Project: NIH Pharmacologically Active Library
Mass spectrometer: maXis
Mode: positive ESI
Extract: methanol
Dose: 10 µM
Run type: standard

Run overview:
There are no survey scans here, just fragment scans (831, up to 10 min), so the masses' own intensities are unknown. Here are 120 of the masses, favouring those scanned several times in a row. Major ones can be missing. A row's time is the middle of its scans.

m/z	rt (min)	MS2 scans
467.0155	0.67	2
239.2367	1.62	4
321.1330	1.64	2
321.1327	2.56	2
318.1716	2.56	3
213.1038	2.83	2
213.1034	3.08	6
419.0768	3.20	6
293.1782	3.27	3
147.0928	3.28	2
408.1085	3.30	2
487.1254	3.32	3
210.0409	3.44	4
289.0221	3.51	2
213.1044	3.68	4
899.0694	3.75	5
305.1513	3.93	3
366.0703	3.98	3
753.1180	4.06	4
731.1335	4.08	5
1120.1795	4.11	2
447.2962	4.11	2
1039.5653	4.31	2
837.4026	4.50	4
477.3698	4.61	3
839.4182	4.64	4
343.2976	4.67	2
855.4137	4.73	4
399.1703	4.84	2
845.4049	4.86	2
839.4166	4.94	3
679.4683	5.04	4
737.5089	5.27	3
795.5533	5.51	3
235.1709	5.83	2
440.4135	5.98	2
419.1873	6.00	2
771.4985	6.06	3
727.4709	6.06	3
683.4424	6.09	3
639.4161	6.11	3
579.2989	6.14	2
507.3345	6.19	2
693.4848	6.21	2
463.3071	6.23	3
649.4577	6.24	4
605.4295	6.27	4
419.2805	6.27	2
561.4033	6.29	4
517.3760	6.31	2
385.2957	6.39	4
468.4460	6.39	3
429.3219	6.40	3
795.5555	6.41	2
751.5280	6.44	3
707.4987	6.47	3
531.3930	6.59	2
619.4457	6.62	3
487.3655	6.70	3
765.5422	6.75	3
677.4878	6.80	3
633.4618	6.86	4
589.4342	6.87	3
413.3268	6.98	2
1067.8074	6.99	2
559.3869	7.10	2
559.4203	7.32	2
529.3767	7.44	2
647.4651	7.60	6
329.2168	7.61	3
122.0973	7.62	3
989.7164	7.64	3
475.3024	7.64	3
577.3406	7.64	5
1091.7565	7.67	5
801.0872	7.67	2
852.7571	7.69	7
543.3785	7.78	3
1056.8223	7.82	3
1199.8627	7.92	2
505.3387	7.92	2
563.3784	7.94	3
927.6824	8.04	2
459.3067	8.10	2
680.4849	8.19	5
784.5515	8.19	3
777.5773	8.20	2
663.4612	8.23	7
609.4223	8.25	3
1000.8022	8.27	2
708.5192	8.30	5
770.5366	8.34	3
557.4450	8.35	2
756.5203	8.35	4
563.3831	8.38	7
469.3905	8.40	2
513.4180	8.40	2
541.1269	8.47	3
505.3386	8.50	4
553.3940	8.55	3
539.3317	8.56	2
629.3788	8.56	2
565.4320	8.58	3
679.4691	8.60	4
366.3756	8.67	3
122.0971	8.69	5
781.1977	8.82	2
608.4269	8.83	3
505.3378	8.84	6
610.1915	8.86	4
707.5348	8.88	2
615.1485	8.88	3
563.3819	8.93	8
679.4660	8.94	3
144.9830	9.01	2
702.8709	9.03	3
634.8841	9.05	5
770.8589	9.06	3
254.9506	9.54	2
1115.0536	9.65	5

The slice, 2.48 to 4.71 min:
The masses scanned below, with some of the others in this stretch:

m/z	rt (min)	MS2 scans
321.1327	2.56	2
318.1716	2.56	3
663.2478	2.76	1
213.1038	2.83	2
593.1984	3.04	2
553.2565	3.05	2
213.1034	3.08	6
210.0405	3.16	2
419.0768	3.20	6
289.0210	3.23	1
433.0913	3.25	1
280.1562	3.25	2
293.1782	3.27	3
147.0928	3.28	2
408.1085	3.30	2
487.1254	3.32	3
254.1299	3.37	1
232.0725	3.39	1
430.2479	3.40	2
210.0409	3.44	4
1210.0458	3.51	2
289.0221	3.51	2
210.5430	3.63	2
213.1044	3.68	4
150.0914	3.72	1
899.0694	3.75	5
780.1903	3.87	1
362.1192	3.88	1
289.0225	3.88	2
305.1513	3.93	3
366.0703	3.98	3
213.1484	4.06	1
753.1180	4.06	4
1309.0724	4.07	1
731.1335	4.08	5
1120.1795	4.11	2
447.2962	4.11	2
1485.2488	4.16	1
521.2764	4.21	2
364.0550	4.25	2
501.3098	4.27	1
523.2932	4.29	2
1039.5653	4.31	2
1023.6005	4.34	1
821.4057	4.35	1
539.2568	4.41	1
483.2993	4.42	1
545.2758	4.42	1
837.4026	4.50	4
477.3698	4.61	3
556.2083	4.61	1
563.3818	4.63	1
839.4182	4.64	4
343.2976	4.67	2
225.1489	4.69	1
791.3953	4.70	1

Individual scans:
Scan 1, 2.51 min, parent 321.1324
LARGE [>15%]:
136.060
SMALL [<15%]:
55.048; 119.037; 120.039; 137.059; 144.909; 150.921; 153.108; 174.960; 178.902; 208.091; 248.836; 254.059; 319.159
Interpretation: Tentatively 5'-(N-Cyclopropyl)carboxamidoadenosine, Nc1ncnc2c1ncn2C1OC(C(=O)NC2CC2)C(O)C1O (C13H16N6O4, [M+H]+).
Peaks:
  137.059 C8H9O2+ (loss of C5H8N6O2)
Ranked candidates for C13H16N6O4 [M+H]+:
  5'-(N-Cyclopropyl)carboxamidoadenosine, Nc1ncnc2c1ncn2C1OC(C(=O)NC2CC2)C(O)C1O 0.54
  something else 0.46

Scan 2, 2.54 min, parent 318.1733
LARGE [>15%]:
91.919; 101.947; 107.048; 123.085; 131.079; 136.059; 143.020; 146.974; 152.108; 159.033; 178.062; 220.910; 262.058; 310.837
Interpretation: [M]+ of C18H24NO4; probably methscopolamine, C[N+]1(C)C2CC(OC(=O)C(CO)c3ccccc3)CC1C1OC12 or a near isomer. A better scan would help confirm this.
Peaks:
  107.048 C7H7O+
  136.059 C4H10NO4+ (loss of C14H14)
  152.108 C9H14NO+ (loss of C9H10O3)
Ranked candidates:
  methscopolamine, C[N+]1(C)C2CC(OC(=O)C(CO)c3ccccc3)CC1C1OC12 as [M]+ 0.35
  CN1C2CC(OC(=O)C(CO)c3ccccc3)CC1C1OC1C2 as [M+H]+ 0.06
  hyoscyamal, CN1C2CCC1(C=O)CC(OC(=O)C(CO)c1ccccc1)C2 as [M+H]+ 0.04
  something else 0.55

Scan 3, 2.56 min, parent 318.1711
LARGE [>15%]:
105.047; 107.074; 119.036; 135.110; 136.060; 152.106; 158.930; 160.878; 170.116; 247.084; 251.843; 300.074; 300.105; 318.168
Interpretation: methscopolamine, C[N+]1(C)C2CC(OC(=O)C(CO)c3ccccc3)CC1C1OC12 or a close isomer (C18H24NO4, [M]+).
Peaks:
  136.060 C4H10NO4+ (loss of C14H14)
  152.106 C9H14NO+ (loss of C9H10O3)
  170.116 C9H16NO2+ (loss of C9H8O2)
  318.168 C18H24NO4+ precursor
Ranked candidates:
  methscopolamine, C[N+]1(C)C2CC(OC(=O)C(CO)c3ccccc3)CC1C1OC12 as [M]+ 0.43
  CN1C2CC(OC(=O)C(CO)c3ccccc3)CC1C1OC1C2 as [M+H]+ 0.07
  hyoscyamal, CN1C2CCC1(C=O)CC(OC(=O)C(CO)c1ccccc1)C2 as [M+H]+ 0.05
  something else 0.45

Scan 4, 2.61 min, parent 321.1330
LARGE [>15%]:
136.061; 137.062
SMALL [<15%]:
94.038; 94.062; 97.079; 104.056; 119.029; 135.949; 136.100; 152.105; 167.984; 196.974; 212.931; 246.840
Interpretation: Tentatively 5'-(N-Cyclopropyl)carboxamidoadenosine, Nc1ncnc2c1ncn2C1OC(C(=O)NC2CC2)C(O)C1O or a related isomer (C13H16N6O4, [M+H]+).
Peaks:
  94.038 C4H4N3+
Ranked candidates for C13H16N6O4 [M+H]+:
  5'-(N-Cyclopropyl)carboxamidoadenosine, Nc1ncnc2c1ncn2C1OC(C(=O)NC2CC2)C(O)C1O 0.31
  C=CCNC(=O)C1OC(n2cnc3c(N)ncnc32)C(O)C1O 0.03
  something else 0.66

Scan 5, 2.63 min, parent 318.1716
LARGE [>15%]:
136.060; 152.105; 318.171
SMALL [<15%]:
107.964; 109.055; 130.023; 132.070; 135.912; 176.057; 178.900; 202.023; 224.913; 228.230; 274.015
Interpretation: Tentatively methscopolamine, C[N+]1(C)C2CC(OC(=O)C(CO)c3ccccc3)CC1C1OC12 or a related isomer (C18H24NO4, [M]+).
Peaks:
  136.060 C4H10NO4+ (loss of C14H14)
  152.105 C9H14NO+ (loss of C9H10O3)
  318.171 C18H24NO4+ precursor
Ranked candidates:
  methscopolamine, C[N+]1(C)C2CC(OC(=O)C(CO)c3ccccc3)CC1C1OC12 as [M]+ 0.43
  Pandamarilactonine A, CC1=CC(=CCCCN2CCCC2C2C=C(C)C(=O)O2)OC1=O as [M+H]+ 0.04
  something else 0.53

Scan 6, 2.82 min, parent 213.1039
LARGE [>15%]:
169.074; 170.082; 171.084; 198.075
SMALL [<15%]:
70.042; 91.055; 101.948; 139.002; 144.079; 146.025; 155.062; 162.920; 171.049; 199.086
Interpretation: Ion formula probably C13H13N2O+.
Peaks:
  91.055 C7H7+ (loss of C6H6N2O)
  144.079 C10H10N+ (loss of C3H3NO)
  169.074 C11H9N2+ (loss of C2H4O)
  199.086 C12H11N2O+ (loss of CH2)
Ranked candidates for C13H12N2O [M+H]+:
  Harmine, COc1ccc2c(c1)[nH]c1c(C)nccc12 0.21
  6-Methoxyharman, COc1ccc2[nH]c3c(C)nccc3c2c1 0.08
  7-methoxy-1-methyl-2H-pyrido[3,4-b]indole, COc1ccc2c3cc[nH]c(C)c-3nc2c1 0.04
  something else 0.67

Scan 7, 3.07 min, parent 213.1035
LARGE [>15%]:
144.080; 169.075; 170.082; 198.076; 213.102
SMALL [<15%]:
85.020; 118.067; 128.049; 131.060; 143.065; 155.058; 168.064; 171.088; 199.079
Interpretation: [M+H]+ of C13H12N2O, probably Harmine, COc1ccc2c(c1)[nH]c1c(C)nccc12. Likely class: Harmala alkaloids.
Peaks:
  128.049 C9H6N+ (loss of C4H7NO)
  131.060 C8H7N2+ (loss of C5H6O)
  144.080 C10H10N+ (loss of C3H3NO)
  155.058 C10H7N2+ (loss of C3H6O)
  169.075 C11H9N2+ (loss of C2H4O)
  213.102 C13H13N2O+ precursor
Ranked candidates for C13H12N2O [M+H]+:
  Harmine, COc1ccc2c(c1)[nH]c1c(C)nccc12 0.86
  something else 0.14

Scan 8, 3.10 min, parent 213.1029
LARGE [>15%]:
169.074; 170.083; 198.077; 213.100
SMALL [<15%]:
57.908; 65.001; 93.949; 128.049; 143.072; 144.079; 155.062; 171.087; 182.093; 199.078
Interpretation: [M+H]+ of C13H12N2O, probably Harmine, COc1ccc2c(c1)[nH]c1c(C)nccc12. Likely class: Harmala alkaloids.
Peaks:
  65.001 C4HO+ (loss of C9H12N2)
  128.049 C9H6N+ (loss of C4H7NO)
  144.079 C10H10N+ (loss of C3H3NO)
  169.074 C11H9N2+ (loss of C2H4O)
  213.100 C13H13N2O+ precursor
Ranked candidates for C13H12N2O [M+H]+:
  Harmine, COc1ccc2c(c1)[nH]c1c(C)nccc12 0.84
  something else 0.16

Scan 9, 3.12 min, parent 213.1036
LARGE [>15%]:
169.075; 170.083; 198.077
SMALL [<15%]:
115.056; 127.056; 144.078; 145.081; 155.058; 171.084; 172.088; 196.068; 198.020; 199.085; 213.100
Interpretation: [M+H]+ of C13H12N2O, probably Harmine, COc1ccc2c(c1)[nH]c1c(C)nccc12. Likely class: Harmala alkaloids.
Peaks:
  169.075 C11H9N2+ (loss of C2H4O)
  199.085 C12H11N2O+ (loss of CH2)
  213.100 C13H13N2O+ precursor
Ranked candidates for C13H12N2O [M+H]+:
  Harmine, COc1ccc2c(c1)[nH]c1c(C)nccc12 0.85
  something else 0.15

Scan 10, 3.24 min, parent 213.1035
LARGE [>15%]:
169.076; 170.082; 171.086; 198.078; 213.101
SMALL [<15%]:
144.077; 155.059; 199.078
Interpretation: [M+H]+ of C13H12N2O, probably Harmine, COc1ccc2c(c1)[nH]c1c(C)nccc12. Likely class: Harmala alkaloids.
Peaks:
  155.059 C10H7N2+ (loss of C3H6O)
  169.076 C11H9N2+ (loss of C2H4O)
  213.101 C13H13N2O+ precursor
Ranked candidates for C13H12N2O [M+H]+:
  Harmine, COc1ccc2c(c1)[nH]c1c(C)nccc12 0.86
  something else 0.14

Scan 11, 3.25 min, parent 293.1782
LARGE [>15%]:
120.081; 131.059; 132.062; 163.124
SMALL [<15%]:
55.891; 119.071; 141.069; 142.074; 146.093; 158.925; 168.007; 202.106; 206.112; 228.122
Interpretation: Ion formula probably C18H21N4+.
Peaks:
  120.081 C8H10N+ (loss of C10H11N3)
  131.059 C8H7N2+ (loss of C10H14N2)
  141.069 C11H9+ (loss of C7H12N4)
  163.124 C10H15N2+ (loss of C8H6N2)

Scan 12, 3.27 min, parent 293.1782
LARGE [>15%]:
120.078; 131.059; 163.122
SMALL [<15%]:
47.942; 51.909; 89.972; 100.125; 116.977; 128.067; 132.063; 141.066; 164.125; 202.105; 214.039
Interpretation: C18H21N4+; most likely C18H20N4 as [M+H]+. No structure assigned. Likely class: Diazinanes.
Peaks:
  131.059 C8H7N2+ (loss of C10H14N2)
  163.122 C10H15N2+ (loss of C8H6N2)
Ranked candidates for C18H20N4 [M+H]+:
  c1ccc(N2CCN(Cc3c[nH]c4ncccc34)CC2)cc1 0.38
  c1ccc(C2CCN(Cc3c[nH]c4ncccc34)CC2)nc1 0.04
  something else 0.58

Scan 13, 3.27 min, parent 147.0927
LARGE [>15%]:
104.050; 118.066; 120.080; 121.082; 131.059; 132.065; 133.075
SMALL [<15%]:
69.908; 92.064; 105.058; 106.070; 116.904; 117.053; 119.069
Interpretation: Tentatively Dimethylbenzimidazole, Cc1cc2nc[nH]c2cc1C (C9H10N2, [M+H]+).
Peaks:
  104.050 C7H6N+ (loss of C2H5N)
  118.066 C8H8N+ (loss of CH3N)
  120.080 C8H10N+ (loss of HCN)
  131.059 C8H7N2+ (loss of CH4)
  133.075 C8H9N2+ (loss of CH2)
Ranked candidates for C9H10N2 [M+H]+:
  Dimethylbenzimidazole, Cc1cc2nc[nH]c2cc1C 0.56
  something else 0.44

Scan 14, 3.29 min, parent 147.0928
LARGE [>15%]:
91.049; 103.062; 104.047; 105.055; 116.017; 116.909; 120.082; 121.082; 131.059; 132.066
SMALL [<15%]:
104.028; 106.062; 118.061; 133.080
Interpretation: Tentatively Dimethylbenzimidazole, Cc1cc2nc[nH]c2cc1C (C9H10N2, [M+H]+).
Peaks:
  120.082 C8H10N+ (loss of HCN)
  131.059 C8H7N2+ (loss of CH4)
Ranked candidates for C9H10N2 [M+H]+:
  Dimethylbenzimidazole, Cc1cc2nc[nH]c2cc1C 0.56
  something else 0.44

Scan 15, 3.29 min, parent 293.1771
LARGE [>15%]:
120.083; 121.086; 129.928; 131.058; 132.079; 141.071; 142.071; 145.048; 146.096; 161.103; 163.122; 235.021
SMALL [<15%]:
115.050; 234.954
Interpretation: Elutes with scan 13, and the two masses fit one molecule, C9H10N2, as [M+H]+ there and [2M+H]+ here. The ion is then C18H21N4+.

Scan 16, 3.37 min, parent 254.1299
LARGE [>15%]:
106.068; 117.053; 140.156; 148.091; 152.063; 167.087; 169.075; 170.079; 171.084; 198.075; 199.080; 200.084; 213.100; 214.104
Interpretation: Ion formula probably C15H16N3O+. Another ion of the same compound would help confirm this. Some main peaks are unassigned, so the spectrum may be mixed.

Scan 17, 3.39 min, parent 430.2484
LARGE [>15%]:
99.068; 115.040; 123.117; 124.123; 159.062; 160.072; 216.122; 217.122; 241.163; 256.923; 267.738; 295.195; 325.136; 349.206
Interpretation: Ion formula probably C21H36NO8+. A better scan would help confirm this.

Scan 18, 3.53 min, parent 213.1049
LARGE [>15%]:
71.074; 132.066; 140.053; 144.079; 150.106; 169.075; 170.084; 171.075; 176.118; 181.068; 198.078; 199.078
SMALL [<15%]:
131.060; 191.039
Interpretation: C13H13N2O+; most likely C13H12N2O as [M+H]+. No structure assigned. A better scan would help confirm this.
Peaks:
  131.060 C8H7N2+ (loss of C5H6O)
  144.079 C10H10N+ (loss of C3H3NO)
  169.075 C11H9N2+ (loss of C2H4O)
Ranked candidates for C13H12N2O [M+H]+:
  Harmine, COc1ccc2c(c1)[nH]c1c(C)nccc12 0.27
  6-Methoxyharman, COc1ccc2[nH]c3c(C)nccc3c2c1 0.07
  something else 0.66

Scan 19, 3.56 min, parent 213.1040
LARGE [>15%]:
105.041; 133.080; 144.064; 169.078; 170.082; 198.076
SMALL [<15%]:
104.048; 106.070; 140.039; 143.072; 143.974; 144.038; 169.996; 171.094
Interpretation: C13H13N2O+; most likely C13H12N2O as [M+H]+. No structure assigned. Some main peaks are unassigned, so the spectrum may be mixed.

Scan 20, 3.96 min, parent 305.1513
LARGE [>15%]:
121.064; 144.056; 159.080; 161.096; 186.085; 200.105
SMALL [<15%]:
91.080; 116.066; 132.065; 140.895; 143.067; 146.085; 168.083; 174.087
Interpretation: Ion formula probably C19H22NaO2+. Another ion of the same compound would help confirm this. Some main peaks are unassigned, so the spectrum may be mixed.

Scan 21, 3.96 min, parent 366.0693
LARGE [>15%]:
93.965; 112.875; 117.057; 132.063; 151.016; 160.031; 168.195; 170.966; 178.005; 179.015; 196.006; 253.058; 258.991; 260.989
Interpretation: [M+H]+ of C16H16ClN3O3S, probably metolazone, Cc1ccccc1N1C(=O)c2cc(S(N)(=O)=O)c(Cl)cc2NC1C.
Peaks:
  170.966 C7H4ClOS+ (loss of C9H13N3O2)
  179.015 C9H7O2S+ (loss of C7H10ClN3O)
  196.006 C8H6NO3S+ (loss of C8H11ClN2)
  260.989 C12H6ClN2OS+ (loss of C4H11NO2)
Ranked candidates for C16H16ClN3O3S [M+H]+:
  metolazone, Cc1ccccc1N1C(=O)c2cc(S(N)(=O)=O)c(Cl)cc2NC1C 0.77
  Cc1ccccc1N1C(=O)c2cc(S(=O)ON)c(Cl)cc2NC1C 0.05
  Cc1cccc(N2C(=O)c3cc(S(N)(=O)=O)c(Cl)cc3NC2C)c1 0.04
  Cc1ccc(N2C(=O)c3cc(S(N)(=O)=O)c(Cl)cc3NC2C)cc1 0.04
  something else 0.10

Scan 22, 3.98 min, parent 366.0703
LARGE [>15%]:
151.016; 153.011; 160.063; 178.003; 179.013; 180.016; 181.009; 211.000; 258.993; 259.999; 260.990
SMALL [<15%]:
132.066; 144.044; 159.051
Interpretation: metolazone, Cc1ccccc1N1C(=O)c2cc(S(N)(=O)=O)c(Cl)cc2NC1C or a close isomer (C16H16ClN3O3S, [M+H]+). Likely class: Diazanaphthalenes.
Peaks:
  132.066 C5H10NO3+
  144.044 C9H6NO+
  160.063 C6H11ClN3+
  178.003 C4H5ClN3O3+ (loss of C12H12S)
  180.016 C4H7ClN3O3+ (loss of C12H10S)
  258.993 C9H8ClN2O3S+ (loss of C7H9N)
  260.990 C12H6ClN2OS+ (loss of C4H11NO2)
Ranked candidates for C16H16ClN3O3S [M+H]+:
  metolazone, Cc1ccccc1N1C(=O)c2cc(S(N)(=O)=O)c(Cl)cc2NC1C 0.30
  Cc1cccc(N2C(=O)c3cc(S(N)(=O)=O)c(Cl)cc3NC2C)c1 0.03
  something else 0.67

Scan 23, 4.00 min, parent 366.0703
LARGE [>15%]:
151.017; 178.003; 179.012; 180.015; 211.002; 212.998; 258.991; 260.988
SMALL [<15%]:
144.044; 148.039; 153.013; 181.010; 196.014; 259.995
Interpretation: metolazone, Cc1ccccc1N1C(=O)c2cc(S(N)(=O)=O)c(Cl)cc2NC1C or a close isomer (C16H16ClN3O3S, [M+H]+). A better scan would help confirm this.
Peaks:
  144.044 C9H6NO+
  148.039 C8H6NO2+
  260.988 C12H6ClN2OS+ (loss of C4H11NO2)
Ranked candidates for C16H16ClN3O3S [M+H]+:
  metolazone, Cc1ccccc1N1C(=O)c2cc(S(N)(=O)=O)c(Cl)cc2NC1C 0.27
  Cc1cccc(N2C(=O)c3cc(S(N)(=O)=O)c(Cl)cc3NC2C)c1 0.03
  something else 0.70

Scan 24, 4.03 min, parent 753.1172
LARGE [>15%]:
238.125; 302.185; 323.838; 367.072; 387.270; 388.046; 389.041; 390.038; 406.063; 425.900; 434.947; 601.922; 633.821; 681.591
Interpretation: [2M+Na]+ of C16H16ClN3O3S; probably metolazone, Cc1ccccc1N1C(=O)c2cc(S(N)(=O)=O)c(Cl)cc2NC1C or a near isomer. Another ion of the same compound would help confirm this.

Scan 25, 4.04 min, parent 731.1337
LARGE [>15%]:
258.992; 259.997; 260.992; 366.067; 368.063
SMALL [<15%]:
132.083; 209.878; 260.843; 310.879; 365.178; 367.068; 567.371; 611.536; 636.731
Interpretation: Elutes with scan 24, and the two masses fit one molecule, C16H16ClN3O3S, as [2M+Na]+ there and [2M+H]+ here. Tentatively metolazone, Cc1ccccc1N1C(=O)c2cc(S(N)(=O)=O)c(Cl)cc2NC1C or a related isomer (C16H16ClN3O3S, [2M+H]+). Another ion of the same compound would help confirm this.
Peaks:
  132.083 C6H14NS+

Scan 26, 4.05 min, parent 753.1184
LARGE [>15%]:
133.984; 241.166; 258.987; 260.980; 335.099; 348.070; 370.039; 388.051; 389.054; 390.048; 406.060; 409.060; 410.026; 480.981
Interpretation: Tentatively metolazone, Cc1ccccc1N1C(=O)c2cc(S(N)(=O)=O)c(Cl)cc2NC1C or a related isomer (C16H16ClN3O3S, [2M+Na]+). Another ion of the same compound would help confirm this.

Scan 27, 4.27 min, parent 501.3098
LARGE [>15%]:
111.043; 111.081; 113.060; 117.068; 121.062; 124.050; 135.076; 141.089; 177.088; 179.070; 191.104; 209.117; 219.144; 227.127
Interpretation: Ion formula probably C26H45O9+.
Peaks:
  111.043 C6H7O2+
  111.081 C7H11O+
  113.060 C6H9O2+
  117.068 C9H9+
  141.089 C8H13O2+
  179.070 C10H11O3+
  191.104 C12H15O2+
  209.117 C12H17O3+
  227.127 C12H19O4+
Ranked candidates for C26H44O9 [M+H]+:
  CC(=CC(=O)OCCCCCCCCC(=O)O)CC1OCC2CC(O)C(C(C)C(C)O)OC2C1O 0.16
  Mupirocin, CC(=CC(=O)OCCCCCCCCC(=O)O)CC1OCC(CC2OC2C(C)C(C)O)C(O)C1O 0.11
  CC(=CC(=O)OCCCCCCCCC(=O)O)CC1OCC2CC(C(O)C(C)C(C)O)OC2C1O 0.07
  CC(=CC(=O)OCCCCCCCCC(=O)O)CC1OCC(CC2OC(C)C(C)C2O)C(O)C1O 0.05
  something else 0.61

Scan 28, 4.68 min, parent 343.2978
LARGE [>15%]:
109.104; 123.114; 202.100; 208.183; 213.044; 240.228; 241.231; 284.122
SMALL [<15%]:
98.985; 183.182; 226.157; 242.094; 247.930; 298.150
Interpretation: Ion formula probably C19H39N2O3+. Some main peaks are unassigned, so the spectrum may be mixed.

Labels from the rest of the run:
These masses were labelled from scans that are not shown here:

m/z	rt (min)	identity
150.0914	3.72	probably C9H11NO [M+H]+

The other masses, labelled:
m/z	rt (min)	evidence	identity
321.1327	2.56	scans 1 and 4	tentatively 5'-(N-Cyclopropyl)carboxamidoadenosine, C13H16N6O4 [M+H]+
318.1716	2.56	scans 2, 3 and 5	likely methscopolamine or an isomer, C18H24NO4 [M]+
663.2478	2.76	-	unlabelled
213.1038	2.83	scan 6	tentatively C13H13N2O+
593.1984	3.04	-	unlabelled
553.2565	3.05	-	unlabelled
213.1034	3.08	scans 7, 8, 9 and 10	likely Harmine, C13H12N2O [M+H]+
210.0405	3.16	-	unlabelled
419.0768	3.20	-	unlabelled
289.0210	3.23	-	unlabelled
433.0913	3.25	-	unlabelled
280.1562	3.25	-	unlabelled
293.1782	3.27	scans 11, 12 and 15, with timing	probably [2M+H]+ of the molecule that gives 147.0928 (tentatively Dimethylbenzimidazole)
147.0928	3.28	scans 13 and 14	tentatively Dimethylbenzimidazole, C9H10N2 [M+H]+
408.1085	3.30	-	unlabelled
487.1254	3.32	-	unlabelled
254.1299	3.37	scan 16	tentatively C15H16N3O+ (the spectrum may be mixed)
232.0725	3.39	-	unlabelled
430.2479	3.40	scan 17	tentatively C21H36NO8+
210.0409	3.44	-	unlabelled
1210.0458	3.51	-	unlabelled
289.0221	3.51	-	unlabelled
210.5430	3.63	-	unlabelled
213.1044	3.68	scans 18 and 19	probably C13H12N2O [M+H]+
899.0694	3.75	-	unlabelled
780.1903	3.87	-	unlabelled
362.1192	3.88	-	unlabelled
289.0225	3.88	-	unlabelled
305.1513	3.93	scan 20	tentatively C19H22NaO2+ (the spectrum may be mixed)
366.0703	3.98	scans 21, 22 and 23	likely metolazone, C16H16ClN3O3S [M+H]+
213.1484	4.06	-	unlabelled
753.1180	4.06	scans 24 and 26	likely metolazone or an isomer, C16H16ClN3O3S [2M+Na]+
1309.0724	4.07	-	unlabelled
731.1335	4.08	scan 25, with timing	probably [2M+H]+ of the molecule that gives 753.1180 (likely metolazone or an isomer)
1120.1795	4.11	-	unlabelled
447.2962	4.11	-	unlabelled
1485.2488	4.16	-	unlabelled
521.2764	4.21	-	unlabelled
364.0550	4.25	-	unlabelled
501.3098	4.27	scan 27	tentatively C26H45O9+
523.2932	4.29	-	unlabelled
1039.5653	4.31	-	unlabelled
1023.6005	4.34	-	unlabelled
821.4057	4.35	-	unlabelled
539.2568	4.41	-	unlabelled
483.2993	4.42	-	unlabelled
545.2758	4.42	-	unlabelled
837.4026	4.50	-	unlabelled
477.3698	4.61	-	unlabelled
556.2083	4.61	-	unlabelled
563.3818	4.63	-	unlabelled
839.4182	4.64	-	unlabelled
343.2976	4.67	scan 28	tentatively C19H39N2O3+ (the spectrum may be mixed)
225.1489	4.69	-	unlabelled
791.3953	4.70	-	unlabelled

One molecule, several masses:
- At 3.28 min, 2 masses probably come from one molecule, tentatively Dimethylbenzimidazole (C9H10N2): 147.0928 [M+H]+ and 293.1782 [2M+H]+.
- At 4.06 min, 2 masses probably come from one molecule, likely metolazone or an isomer (C16H16ClN3O3S): 753.1180 [2M+Na]+ and 731.1335 [2M+H]+.